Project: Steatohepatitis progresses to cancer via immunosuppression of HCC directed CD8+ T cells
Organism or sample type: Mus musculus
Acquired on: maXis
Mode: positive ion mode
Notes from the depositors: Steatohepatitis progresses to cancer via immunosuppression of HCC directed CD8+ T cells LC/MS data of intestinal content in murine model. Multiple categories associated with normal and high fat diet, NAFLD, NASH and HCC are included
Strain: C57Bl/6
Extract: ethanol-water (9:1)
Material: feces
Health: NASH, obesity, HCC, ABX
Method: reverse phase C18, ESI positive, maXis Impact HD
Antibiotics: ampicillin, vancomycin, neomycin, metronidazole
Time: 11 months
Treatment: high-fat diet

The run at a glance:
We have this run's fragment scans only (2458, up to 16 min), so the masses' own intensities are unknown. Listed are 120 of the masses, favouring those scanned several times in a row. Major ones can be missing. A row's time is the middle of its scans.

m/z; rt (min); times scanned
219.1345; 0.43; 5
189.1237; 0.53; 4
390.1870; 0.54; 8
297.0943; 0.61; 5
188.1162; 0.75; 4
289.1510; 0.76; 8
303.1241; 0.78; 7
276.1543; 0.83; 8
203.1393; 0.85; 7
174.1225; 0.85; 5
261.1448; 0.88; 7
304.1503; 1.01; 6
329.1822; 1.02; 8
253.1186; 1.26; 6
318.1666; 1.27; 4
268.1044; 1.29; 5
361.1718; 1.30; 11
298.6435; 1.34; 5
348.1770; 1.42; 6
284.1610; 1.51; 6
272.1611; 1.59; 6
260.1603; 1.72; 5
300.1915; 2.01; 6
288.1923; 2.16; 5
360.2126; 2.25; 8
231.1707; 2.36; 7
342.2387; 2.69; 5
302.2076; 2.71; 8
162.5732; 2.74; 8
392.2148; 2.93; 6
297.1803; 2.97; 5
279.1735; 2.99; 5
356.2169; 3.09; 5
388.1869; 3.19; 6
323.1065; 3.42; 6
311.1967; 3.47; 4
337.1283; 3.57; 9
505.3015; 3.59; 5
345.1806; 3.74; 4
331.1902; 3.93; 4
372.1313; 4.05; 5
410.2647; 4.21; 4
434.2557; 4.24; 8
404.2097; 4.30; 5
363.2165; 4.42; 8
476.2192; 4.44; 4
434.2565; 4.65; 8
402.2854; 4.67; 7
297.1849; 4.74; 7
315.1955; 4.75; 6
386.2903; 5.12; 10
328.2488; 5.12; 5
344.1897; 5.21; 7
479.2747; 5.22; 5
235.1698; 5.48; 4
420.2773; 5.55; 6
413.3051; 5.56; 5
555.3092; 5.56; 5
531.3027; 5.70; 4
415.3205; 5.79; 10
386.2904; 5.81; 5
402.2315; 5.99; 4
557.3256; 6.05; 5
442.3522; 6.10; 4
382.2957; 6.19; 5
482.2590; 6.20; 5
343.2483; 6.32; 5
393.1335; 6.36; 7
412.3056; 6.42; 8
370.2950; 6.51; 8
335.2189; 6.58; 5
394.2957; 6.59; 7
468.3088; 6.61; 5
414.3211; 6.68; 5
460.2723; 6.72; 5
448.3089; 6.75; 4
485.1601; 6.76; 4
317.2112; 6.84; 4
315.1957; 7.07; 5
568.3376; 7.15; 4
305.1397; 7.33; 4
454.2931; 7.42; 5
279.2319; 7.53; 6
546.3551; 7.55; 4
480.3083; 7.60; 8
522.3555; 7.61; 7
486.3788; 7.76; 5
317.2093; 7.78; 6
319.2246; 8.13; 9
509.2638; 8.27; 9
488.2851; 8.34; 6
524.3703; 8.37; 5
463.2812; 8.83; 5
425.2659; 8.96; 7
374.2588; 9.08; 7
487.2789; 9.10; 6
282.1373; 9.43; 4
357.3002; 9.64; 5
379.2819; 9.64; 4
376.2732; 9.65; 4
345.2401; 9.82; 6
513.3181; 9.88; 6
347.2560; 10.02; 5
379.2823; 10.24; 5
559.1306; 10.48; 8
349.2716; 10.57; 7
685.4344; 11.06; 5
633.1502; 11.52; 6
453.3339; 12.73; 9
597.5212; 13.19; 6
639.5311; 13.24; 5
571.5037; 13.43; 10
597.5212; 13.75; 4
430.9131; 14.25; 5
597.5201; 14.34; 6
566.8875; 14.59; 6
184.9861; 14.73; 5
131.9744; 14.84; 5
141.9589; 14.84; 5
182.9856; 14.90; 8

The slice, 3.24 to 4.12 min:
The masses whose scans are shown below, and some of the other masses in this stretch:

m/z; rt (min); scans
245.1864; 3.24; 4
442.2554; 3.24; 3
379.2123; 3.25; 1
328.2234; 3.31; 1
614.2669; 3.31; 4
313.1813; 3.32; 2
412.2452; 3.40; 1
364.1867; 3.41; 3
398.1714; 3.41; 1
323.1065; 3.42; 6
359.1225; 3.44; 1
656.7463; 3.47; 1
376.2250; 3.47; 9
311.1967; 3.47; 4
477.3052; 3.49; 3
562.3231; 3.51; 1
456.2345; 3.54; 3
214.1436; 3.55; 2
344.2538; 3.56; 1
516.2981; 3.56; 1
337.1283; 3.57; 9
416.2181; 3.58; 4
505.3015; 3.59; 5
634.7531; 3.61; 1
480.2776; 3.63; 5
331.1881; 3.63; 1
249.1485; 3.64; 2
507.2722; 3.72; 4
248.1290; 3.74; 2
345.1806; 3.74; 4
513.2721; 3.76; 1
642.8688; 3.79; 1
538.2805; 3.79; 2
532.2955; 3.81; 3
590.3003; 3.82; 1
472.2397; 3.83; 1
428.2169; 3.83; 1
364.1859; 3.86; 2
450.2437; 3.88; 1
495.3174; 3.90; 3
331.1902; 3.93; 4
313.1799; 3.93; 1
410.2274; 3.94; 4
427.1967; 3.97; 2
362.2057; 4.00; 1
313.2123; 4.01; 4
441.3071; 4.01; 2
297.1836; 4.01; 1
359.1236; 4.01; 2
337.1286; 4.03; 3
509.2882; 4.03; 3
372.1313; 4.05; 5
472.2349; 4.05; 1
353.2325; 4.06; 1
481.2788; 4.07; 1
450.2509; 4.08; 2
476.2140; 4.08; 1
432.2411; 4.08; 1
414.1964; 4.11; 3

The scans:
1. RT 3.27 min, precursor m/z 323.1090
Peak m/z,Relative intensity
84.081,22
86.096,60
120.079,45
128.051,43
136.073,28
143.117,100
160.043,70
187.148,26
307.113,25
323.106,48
Best ion formula, uncertain: C15H19N2O4S+. This scan alone may not settle the call.
Assigned peaks: 84.081 C5H10N+; 86.096 C5H12N+; 128.051 C9H6N+; 143.117 C7H15N2O+; 160.043 C6H10NO2S+; 187.148 C14H19+; 323.106 C15H19N2O4S+ precursor

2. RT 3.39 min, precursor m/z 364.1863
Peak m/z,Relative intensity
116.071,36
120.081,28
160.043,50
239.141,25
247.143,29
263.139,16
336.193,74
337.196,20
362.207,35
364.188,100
Best ion formula, uncertain: C18H26N3O5+. This scan alone may not settle the call.
Assigned peaks: 116.071 C5H10NO2+; 120.081 C8H10N+; 247.143 C14H19N2O2+; 263.139 C14H19N2O3+; 336.193 C17H26N3O4+ (CO lost); 364.188 C18H26N3O5+ precursor

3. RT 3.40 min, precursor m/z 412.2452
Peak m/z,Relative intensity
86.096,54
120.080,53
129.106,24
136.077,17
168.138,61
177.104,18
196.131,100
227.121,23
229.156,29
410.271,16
Best ion formula, uncertain: C20H34N3O6+. This scan alone may not settle the call.
Assigned peaks: 86.096 C5H12N+; 120.080 C8H10N+; 136.077 C8H10NO+; 168.138 C10H18NO+; 177.104 C10H13N2O+; 229.156 C11H21N2O3+

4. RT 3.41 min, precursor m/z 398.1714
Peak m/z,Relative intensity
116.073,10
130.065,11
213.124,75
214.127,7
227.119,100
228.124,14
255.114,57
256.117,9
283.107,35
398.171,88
Ion C21H24N3O5+, likely [M+H]+ of C21H23N3O5; structure open.
Assigned peaks: 130.065 C9H8N+; 213.124 C10H17N2O3+; 227.119 C14H15N2O+; 255.114 C15H15N2O2+; 283.107 C16H15N2O3+; 398.171 C21H24N3O5+ precursor
Ranked candidates for C21H23N3O5 [M+H]+: O=C(Cc1c[nH]c2ccccc12)C(=O)N1CCCC1C(=O)N1CCCC1C(=O)O (in silico) (0.21); something else (0.79)

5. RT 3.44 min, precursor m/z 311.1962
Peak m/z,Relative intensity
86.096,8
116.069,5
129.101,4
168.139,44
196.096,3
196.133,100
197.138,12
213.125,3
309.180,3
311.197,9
Ion C16H27N2O4+, likely [M+H]+ of C16H26N2O4; structure open. Likely class: Carboxylic acids and derivatives.
Assigned peaks: 86.096 C5H12N+; 116.069 C5H10NO2+; 168.139 C10H18NO+; 196.133 C11H18NO2+; 311.197 C16H27N2O4+ precursor
Ranked candidates for C16H26N2O4 [M+H]+: CC(C)(C)CC(=O)N1CCCC1C(=O)N1CCC(C(=O)O)C1 (0.13); CCCCCC(=O)N1CCCC1C(=O)N1CCCC1C(=O)O (in silico) (0.06); something else (0.81)

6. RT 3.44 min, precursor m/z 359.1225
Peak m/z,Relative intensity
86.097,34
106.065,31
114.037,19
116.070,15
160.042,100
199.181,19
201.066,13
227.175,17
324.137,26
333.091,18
Low-mass fragments fit 116.070 C5H10NO2+, 86.097 C5H12N+. Formula: undetermined. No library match.

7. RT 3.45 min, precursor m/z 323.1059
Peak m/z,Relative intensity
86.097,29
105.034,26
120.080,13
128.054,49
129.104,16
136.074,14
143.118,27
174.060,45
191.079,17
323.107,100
Ion C15H19N2O4S+, likely [M+H]+ of C15H18N2O4S; structure open.
Assigned peaks: 86.097 C5H12N+; 105.034 C7H5O+; 120.080 C8H10N+; 128.054 C6H10NS+; 129.104 C6H13N2O+; 143.118 C7H15N2O+; 174.060 C7H12NO2S+; 323.107 C15H19N2O4S+ precursor

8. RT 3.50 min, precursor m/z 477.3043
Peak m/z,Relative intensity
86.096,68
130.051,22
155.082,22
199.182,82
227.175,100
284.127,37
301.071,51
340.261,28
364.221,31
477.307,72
Low-mass fragments fit 86.096 C5H12N+. Formula: undetermined. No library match.

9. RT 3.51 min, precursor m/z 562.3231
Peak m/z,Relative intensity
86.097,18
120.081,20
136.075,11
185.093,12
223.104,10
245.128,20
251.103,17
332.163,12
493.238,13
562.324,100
Ion C28H44N5O7+, likely [M+H]+ of C28H43N5O7; structure open. This scan alone may not settle the call.
Assigned peaks: 86.097 C5H12N+; 120.081 C8H10N+; 185.093 C8H13N2O3+; 223.104 C6H15N4O5+; 245.128 C14H17N2O2+; 251.103 C12H15N2O4+; 332.163 C17H22N3O4+; 562.324 C28H44N5O7+ precursor

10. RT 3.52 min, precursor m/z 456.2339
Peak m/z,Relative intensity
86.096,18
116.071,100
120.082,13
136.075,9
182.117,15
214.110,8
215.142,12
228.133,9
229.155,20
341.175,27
Low-mass fragments fit 120.082 C8H10N+, 116.071 C5H10NO2+, 86.096 C5H12N+. Formula: undetermined. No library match.

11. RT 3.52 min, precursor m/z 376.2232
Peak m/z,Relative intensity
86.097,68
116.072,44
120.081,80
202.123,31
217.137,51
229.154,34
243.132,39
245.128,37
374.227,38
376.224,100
Ion C20H30N3O4+, likely [M+H]+ of C20H29N3O4; structure open. This scan alone may not settle the call.
Assigned peaks: 86.097 C5H12N+; 116.072 C5H10NO2+; 120.081 C8H10N+; 202.123 C13H16NO+; 229.154 C11H21N2O3+; 243.132 C11H19N2O4+; 245.128 C14H17N2O2+; 376.224 C20H30N3O4+ precursor
Ranked candidates for C20H29N3O4 [M+H]+: Phe-Pro-Ile, CCC(C)C(NC(=O)C1CCCN1C(=O)C(N)Cc1ccccc1)C(=O)O (0.28); CC(C)C(NC(=O)C1CCN(C(=O)C(N)Cc2ccccc2)CC1)C(=O)O (0.08); something else (0.64)

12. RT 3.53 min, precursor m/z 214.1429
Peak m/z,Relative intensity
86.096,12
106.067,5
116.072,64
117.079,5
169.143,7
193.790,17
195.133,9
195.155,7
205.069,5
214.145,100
Ion C11H20NO3+, likely [M+H]+ of C11H19NO3; structure open.
Assigned peaks: 86.096 C5H12N+; 106.067 C7H8N+; 116.072 C5H10NO2+ (C6H10O lost); 214.145 C11H20NO3+ precursor

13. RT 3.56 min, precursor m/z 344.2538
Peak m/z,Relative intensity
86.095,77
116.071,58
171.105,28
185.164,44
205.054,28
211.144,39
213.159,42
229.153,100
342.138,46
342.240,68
Best ion formula, uncertain: C17H34N3O4+. The call may need more than this one scan.
Assigned peaks: 86.095 C5H12N+; 116.071 C5H10NO2+; 185.164 C10H21N2O+; 211.144 C11H19N2O2+; 213.159 C11H21N2O2+; 229.153 C11H21N2O3+

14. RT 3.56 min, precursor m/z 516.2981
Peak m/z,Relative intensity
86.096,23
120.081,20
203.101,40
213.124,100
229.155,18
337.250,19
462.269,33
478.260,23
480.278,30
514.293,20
Best ion formula, uncertain: C26H46NO7S+.

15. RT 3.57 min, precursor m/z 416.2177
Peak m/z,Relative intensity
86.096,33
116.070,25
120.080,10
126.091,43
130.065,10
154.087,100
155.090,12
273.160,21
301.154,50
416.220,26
Ion C22H30N3O5+, likely [M+H]+ of C22H29N3O5; structure open.
Assigned peaks: 86.096 C5H12N+; 116.070 C5H10NO2+; 120.080 C8H10N+; 126.091 C7H12NO+; 130.065 C9H8N+; 154.087 C8H12NO2+; 273.160 C16H21N2O2+; 301.154 C17H21N2O3+; 416.220 C22H30N3O5+ precursor
Ranked candidates for C22H29N3O5 [M+H]+: CCC(=O)N1CCCC1C(=O)NC(Cc1ccccc1)C(=O)N1CCCC1C(=O)O (in silico) (0.12); something else (0.88)

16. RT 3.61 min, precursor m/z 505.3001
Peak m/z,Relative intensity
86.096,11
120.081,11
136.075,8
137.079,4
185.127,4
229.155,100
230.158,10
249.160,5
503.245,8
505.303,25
[M+H]+ of C26H40N4O6; a weak lead is CCC(C)C(NC(=O)C1CCCN1C(=O)C(NC(=O)C(N)Cc1ccc(O)cc1)C(C)CC)C(=O)O or something close to it.
Assigned peaks: 86.096 C5H12N+; 120.081 C8H10N+; 136.075 C8H10NO+; 185.127 C9H17N2O2+; 229.155 C11H21N2O3+; 249.160 C14H21N2O2+; 505.303 C26H41N4O6+ precursor
Ranked candidates for C26H40N4O6 [M+H]+: CCC(C)C(NC(=O)C1CCCN1C(=O)C(NC(=O)C(N)Cc1ccc(O)cc1)C(C)CC)C(=O)O (0.38); CCC(C)C(NC(=O)C1CCCN1C(=O)C(CC(C)C)NC(=O)C(N)Cc1ccc(O)cc1)C(=O)O (in silico) (0.03); CCC(C)C(NC(=O)C(N)Cc1ccc(O)cc1)C(=O)N1CCCC1C(=O)NC(CC(C)C)C(=O)O (in silico) (0.03); something else (0.56)

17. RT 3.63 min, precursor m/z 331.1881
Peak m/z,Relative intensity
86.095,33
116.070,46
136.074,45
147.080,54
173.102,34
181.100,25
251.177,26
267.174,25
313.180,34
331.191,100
Mass differences fit H2O to 313.180, CH2O2 + H2O to 267.174. Low-mass fragments fit 116.070 C5H10NO2+, 86.095 C5H12N+. Formula: undetermined. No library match.

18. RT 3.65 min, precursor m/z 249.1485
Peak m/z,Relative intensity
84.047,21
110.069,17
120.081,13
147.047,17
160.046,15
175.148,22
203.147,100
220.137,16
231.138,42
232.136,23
Mass differences fit H2O to 231.138, C2H2O3 to 175.148. Formula: undetermined. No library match.

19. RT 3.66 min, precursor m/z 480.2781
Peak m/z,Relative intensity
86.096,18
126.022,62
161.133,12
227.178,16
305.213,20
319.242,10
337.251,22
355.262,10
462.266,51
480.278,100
Composition C26H42NO5S+; not identified further. Likely class: Steroids and steroid derivatives.
Assigned peaks: 86.096 C5H12N+; 126.022 C2H8NO3S+; 161.133 C12H17+; 227.178 C17H23+; 319.242 C24H31+; 337.251 C24H33O+; 355.262 C24H35O2+; 462.266 C26H40NO4S+ (H2O lost); 480.278 C26H42NO5S+ precursor

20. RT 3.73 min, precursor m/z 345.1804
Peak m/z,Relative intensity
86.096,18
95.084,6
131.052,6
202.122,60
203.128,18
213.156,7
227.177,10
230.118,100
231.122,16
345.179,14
Best ion formula, uncertain: C19H25N2O4+.
Assigned peaks: 86.096 C5H12N+; 95.084 C7H11+; 202.122 C13H16NO+; 230.118 C14H16NO2+; 345.179 C19H25N2O4+ precursor

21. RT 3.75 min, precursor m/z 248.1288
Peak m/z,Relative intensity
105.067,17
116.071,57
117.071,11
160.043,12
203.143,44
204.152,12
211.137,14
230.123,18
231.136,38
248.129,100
Best ion formula, uncertain: C14H18NO3+.

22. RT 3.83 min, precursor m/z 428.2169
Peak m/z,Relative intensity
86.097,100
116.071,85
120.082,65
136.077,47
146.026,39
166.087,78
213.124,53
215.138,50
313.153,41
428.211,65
Low-mass fragments fit 116.071 C5H10NO2+, 86.097 C5H12N+. Ranked ion formulas (unconfirmed): C23H30N3O5+, score 0.19. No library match.

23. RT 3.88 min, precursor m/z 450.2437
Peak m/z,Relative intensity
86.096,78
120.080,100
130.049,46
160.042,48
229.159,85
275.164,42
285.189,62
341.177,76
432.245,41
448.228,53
Low-mass fragments fit 86.096 C5H12N+. Formula: undetermined. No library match.

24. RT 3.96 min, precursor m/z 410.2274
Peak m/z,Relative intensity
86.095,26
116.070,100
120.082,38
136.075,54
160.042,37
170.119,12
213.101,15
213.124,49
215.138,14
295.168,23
Low-mass fragments fit 116.070 C5H10NO2+, 86.095 C5H12N+. Formula: undetermined. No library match.

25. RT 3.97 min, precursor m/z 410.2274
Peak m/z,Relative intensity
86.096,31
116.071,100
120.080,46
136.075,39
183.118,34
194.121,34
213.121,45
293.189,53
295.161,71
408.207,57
Low-mass fragments fit 116.071 C5H10NO2+, 86.096 C5H12N+. Formula: undetermined. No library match.

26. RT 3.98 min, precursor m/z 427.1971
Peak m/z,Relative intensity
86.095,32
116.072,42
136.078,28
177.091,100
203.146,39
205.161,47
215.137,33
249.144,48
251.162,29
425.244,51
Low-mass fragments fit 116.072 C5H10NO2+, 86.095 C5H12N+. Formula: undetermined. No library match.

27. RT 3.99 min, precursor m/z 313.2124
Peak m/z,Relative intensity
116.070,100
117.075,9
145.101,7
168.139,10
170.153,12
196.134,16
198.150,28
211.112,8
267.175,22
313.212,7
Ion C16H29N2O4+, likely [M+H]+ of C16H28N2O4; structure open.
Assigned peaks: 116.070 C5H10NO2+; 145.101 C11H13+; 168.139 C10H18NO+; 170.153 C10H20NO+; 196.134 C11H18NO2+; 198.150 C11H20NO2+; 313.212 C16H29N2O4+ precursor

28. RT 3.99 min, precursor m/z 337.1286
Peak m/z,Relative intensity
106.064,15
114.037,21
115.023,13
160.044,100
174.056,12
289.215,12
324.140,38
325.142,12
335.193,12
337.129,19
Formula: undetermined. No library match.

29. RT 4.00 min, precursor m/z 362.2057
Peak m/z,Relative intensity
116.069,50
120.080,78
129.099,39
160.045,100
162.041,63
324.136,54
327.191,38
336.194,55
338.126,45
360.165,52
Low-mass fragments fit 116.069 C5H10NO2+. Formula: undetermined. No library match.

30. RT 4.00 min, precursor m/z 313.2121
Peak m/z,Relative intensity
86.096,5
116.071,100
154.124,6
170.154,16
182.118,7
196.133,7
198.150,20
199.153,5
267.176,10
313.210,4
Ion C16H29N2O4+, likely [M+H]+ of C16H28N2O4; structure open.
Assigned peaks: 86.096 C5H12N+; 116.071 C5H10NO2+; 154.124 C9H16NO+; 170.154 C10H20NO+; 182.118 C10H16NO2+; 196.133 C11H18NO2+; 198.150 C11H20NO2+; 313.210 C16H29N2O4+ precursor

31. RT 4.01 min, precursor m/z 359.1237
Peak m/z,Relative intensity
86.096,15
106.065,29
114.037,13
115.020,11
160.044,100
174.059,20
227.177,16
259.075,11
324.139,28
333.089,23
Low-mass fragments fit 86.096 C5H12N+. Formula: undetermined. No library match.

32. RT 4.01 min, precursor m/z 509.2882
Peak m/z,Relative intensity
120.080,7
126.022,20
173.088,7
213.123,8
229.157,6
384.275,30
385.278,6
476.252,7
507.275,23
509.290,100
Ion C23H45N2O8S+, likely [M+H]+ of C23H44N2O8S; structure open.
Assigned peaks: 120.080 C8H10N+; 126.022 C2H8NO3S+; 213.123 C10H17N2O3+; 384.275 C21H38NO5+; 509.290 C23H45N2O8S+ precursor
Ranked candidates for C23H44N2O8S [M+H]+: C[N+](C)(C)CC(CC(=O)[O-])OC(=O)CCCCCCCCCCCCC(=O)NCCS(=O)(=O)O (in silico) (0.21); something else (0.79)

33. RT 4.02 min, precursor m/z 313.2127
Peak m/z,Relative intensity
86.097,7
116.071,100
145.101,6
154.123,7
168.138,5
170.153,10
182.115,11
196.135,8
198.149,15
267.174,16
Ion C16H29N2O4+, likely [M+H]+ of C16H28N2O4; structure open. Likely class: Carboxylic acids and derivatives.
Assigned peaks: 86.097 C5H12N+; 116.071 C5H10NO2+; 145.101 C11H13+; 154.123 C9H16NO+; 168.138 C10H18NO+; 170.153 C10H20NO+; 196.135 C11H18NO2+; 198.149 C11H20NO2+; 267.174 C14H23N2O3+ (C2H6O lost)

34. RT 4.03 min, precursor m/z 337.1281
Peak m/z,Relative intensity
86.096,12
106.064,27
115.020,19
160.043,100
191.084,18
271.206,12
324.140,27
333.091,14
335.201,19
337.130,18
Low-mass fragments fit 86.096 C5H12N+. Formula: undetermined. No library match.

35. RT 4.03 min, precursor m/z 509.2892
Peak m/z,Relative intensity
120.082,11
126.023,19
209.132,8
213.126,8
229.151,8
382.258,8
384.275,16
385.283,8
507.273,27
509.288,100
Ion C23H45N2O8S+, likely [M+H]+ of C23H44N2O8S; structure open. This scan alone may not settle the call.
Assigned peaks: 120.082 C8H10N+; 126.023 C2H8NO3S+; 213.126 C15H17O+; 382.258 C21H36NO5+; 384.275 C21H38NO5+; 509.288 C23H45N2O8S+ precursor
Ranked candidates for C23H44N2O8S [M+H]+: C[N+](C)(C)CC(CC(=O)[O-])OC(=O)CCCCCCCCCCCCC(=O)NCCS(=O)(=O)O (in silico) (0.17); something else (0.83)

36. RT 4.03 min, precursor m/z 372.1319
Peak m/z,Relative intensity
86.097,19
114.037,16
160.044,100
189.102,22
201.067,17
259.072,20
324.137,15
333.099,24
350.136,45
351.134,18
Low-mass fragments fit 86.097 C5H12N+. Formula: undetermined. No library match.

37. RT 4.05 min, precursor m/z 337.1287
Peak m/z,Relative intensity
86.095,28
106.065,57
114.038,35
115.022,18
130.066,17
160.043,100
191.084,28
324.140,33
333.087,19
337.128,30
Low-mass fragments fit 130.066 C9H8N+, 86.095 C5H12N+. Formula: undetermined. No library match.

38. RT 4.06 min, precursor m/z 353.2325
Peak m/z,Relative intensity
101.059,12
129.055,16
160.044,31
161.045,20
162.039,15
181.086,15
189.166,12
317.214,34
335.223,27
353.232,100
Mass differences fit H2O to 335.223, 2 H2O to 317.214. Formula: undetermined. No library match.

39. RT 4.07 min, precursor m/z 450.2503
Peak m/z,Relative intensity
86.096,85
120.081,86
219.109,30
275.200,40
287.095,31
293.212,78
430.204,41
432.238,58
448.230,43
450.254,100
Mass differences fit H2O to 432.238. Low-mass fragments fit 86.096 C5H12N+. Formula: undetermined. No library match.

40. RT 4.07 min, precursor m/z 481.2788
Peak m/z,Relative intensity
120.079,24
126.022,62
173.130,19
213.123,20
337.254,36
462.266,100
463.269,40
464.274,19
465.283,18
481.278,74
Ranked ion formulas (unconfirmed): C25H38N4NaO4+, score 0.09. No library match.

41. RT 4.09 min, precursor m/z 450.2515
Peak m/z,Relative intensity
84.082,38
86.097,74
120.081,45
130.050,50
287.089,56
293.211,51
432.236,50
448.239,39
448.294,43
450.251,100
Low-mass fragments fit 86.097 C5H12N+, 84.082 C5H10N+. Formula: undetermined. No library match.

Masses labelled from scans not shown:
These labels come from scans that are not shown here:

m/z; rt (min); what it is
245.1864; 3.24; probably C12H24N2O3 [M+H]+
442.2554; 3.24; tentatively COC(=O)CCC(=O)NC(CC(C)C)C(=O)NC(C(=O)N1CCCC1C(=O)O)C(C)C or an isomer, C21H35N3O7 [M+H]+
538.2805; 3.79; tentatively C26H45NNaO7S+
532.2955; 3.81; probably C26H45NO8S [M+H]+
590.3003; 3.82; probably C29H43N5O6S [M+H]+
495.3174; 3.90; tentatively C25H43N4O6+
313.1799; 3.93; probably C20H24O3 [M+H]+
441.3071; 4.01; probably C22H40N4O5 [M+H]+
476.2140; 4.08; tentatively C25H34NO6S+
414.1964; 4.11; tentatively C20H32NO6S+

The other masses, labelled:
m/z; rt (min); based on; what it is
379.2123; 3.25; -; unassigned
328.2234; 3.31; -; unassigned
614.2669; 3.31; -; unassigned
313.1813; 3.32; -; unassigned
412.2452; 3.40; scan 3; tentatively C20H34N3O6+
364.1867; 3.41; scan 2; tentatively C18H26N3O5+
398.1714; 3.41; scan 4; probably C21H23N3O5 [M+H]+
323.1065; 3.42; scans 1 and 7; probably C15H18N2O4S [M+H]+
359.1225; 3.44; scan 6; unassigned
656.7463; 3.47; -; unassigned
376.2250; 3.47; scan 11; probably C20H29N3O4 [M+H]+
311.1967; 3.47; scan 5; probably C16H26N2O4 [M+H]+
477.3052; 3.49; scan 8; unassigned
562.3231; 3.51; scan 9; probably C28H43N5O7 [M+H]+
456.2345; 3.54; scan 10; unassigned
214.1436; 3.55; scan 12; probably C11H19NO3 [M+H]+
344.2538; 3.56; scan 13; tentatively C17H34N3O4+
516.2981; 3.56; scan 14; tentatively C26H46NO7S+
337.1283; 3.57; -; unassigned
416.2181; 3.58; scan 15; probably C22H29N3O5 [M+H]+
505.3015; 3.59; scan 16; tentatively CCC(C)C(NC(=O)C1CCCN1C(=O)C(NC(=O)C(N)Cc1ccc(O)cc1)C(C)CC)C(=O)O or an isomer, C26H40N4O6 [M+H]+
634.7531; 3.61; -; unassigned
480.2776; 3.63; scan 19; C26H42NO5S+
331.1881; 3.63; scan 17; unassigned
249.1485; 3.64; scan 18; unassigned
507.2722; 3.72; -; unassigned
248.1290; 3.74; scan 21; tentatively C14H18NO3+
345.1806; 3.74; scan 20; tentatively C19H25N2O4+
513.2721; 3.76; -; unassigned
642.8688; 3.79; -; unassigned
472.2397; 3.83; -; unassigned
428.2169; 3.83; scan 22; unassigned
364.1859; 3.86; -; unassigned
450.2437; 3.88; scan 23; unassigned
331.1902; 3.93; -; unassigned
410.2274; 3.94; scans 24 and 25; unassigned
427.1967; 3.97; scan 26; unassigned
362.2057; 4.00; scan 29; unassigned
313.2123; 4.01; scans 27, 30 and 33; probably C16H28N2O4 [M+H]+
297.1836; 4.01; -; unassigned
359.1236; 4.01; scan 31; unassigned
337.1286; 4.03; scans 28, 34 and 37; unassigned
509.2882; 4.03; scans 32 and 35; probably C23H44N2O8S [M+H]+
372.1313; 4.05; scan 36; unassigned
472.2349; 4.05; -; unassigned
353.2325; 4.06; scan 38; unassigned
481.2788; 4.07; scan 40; unassigned
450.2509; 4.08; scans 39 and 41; unassigned
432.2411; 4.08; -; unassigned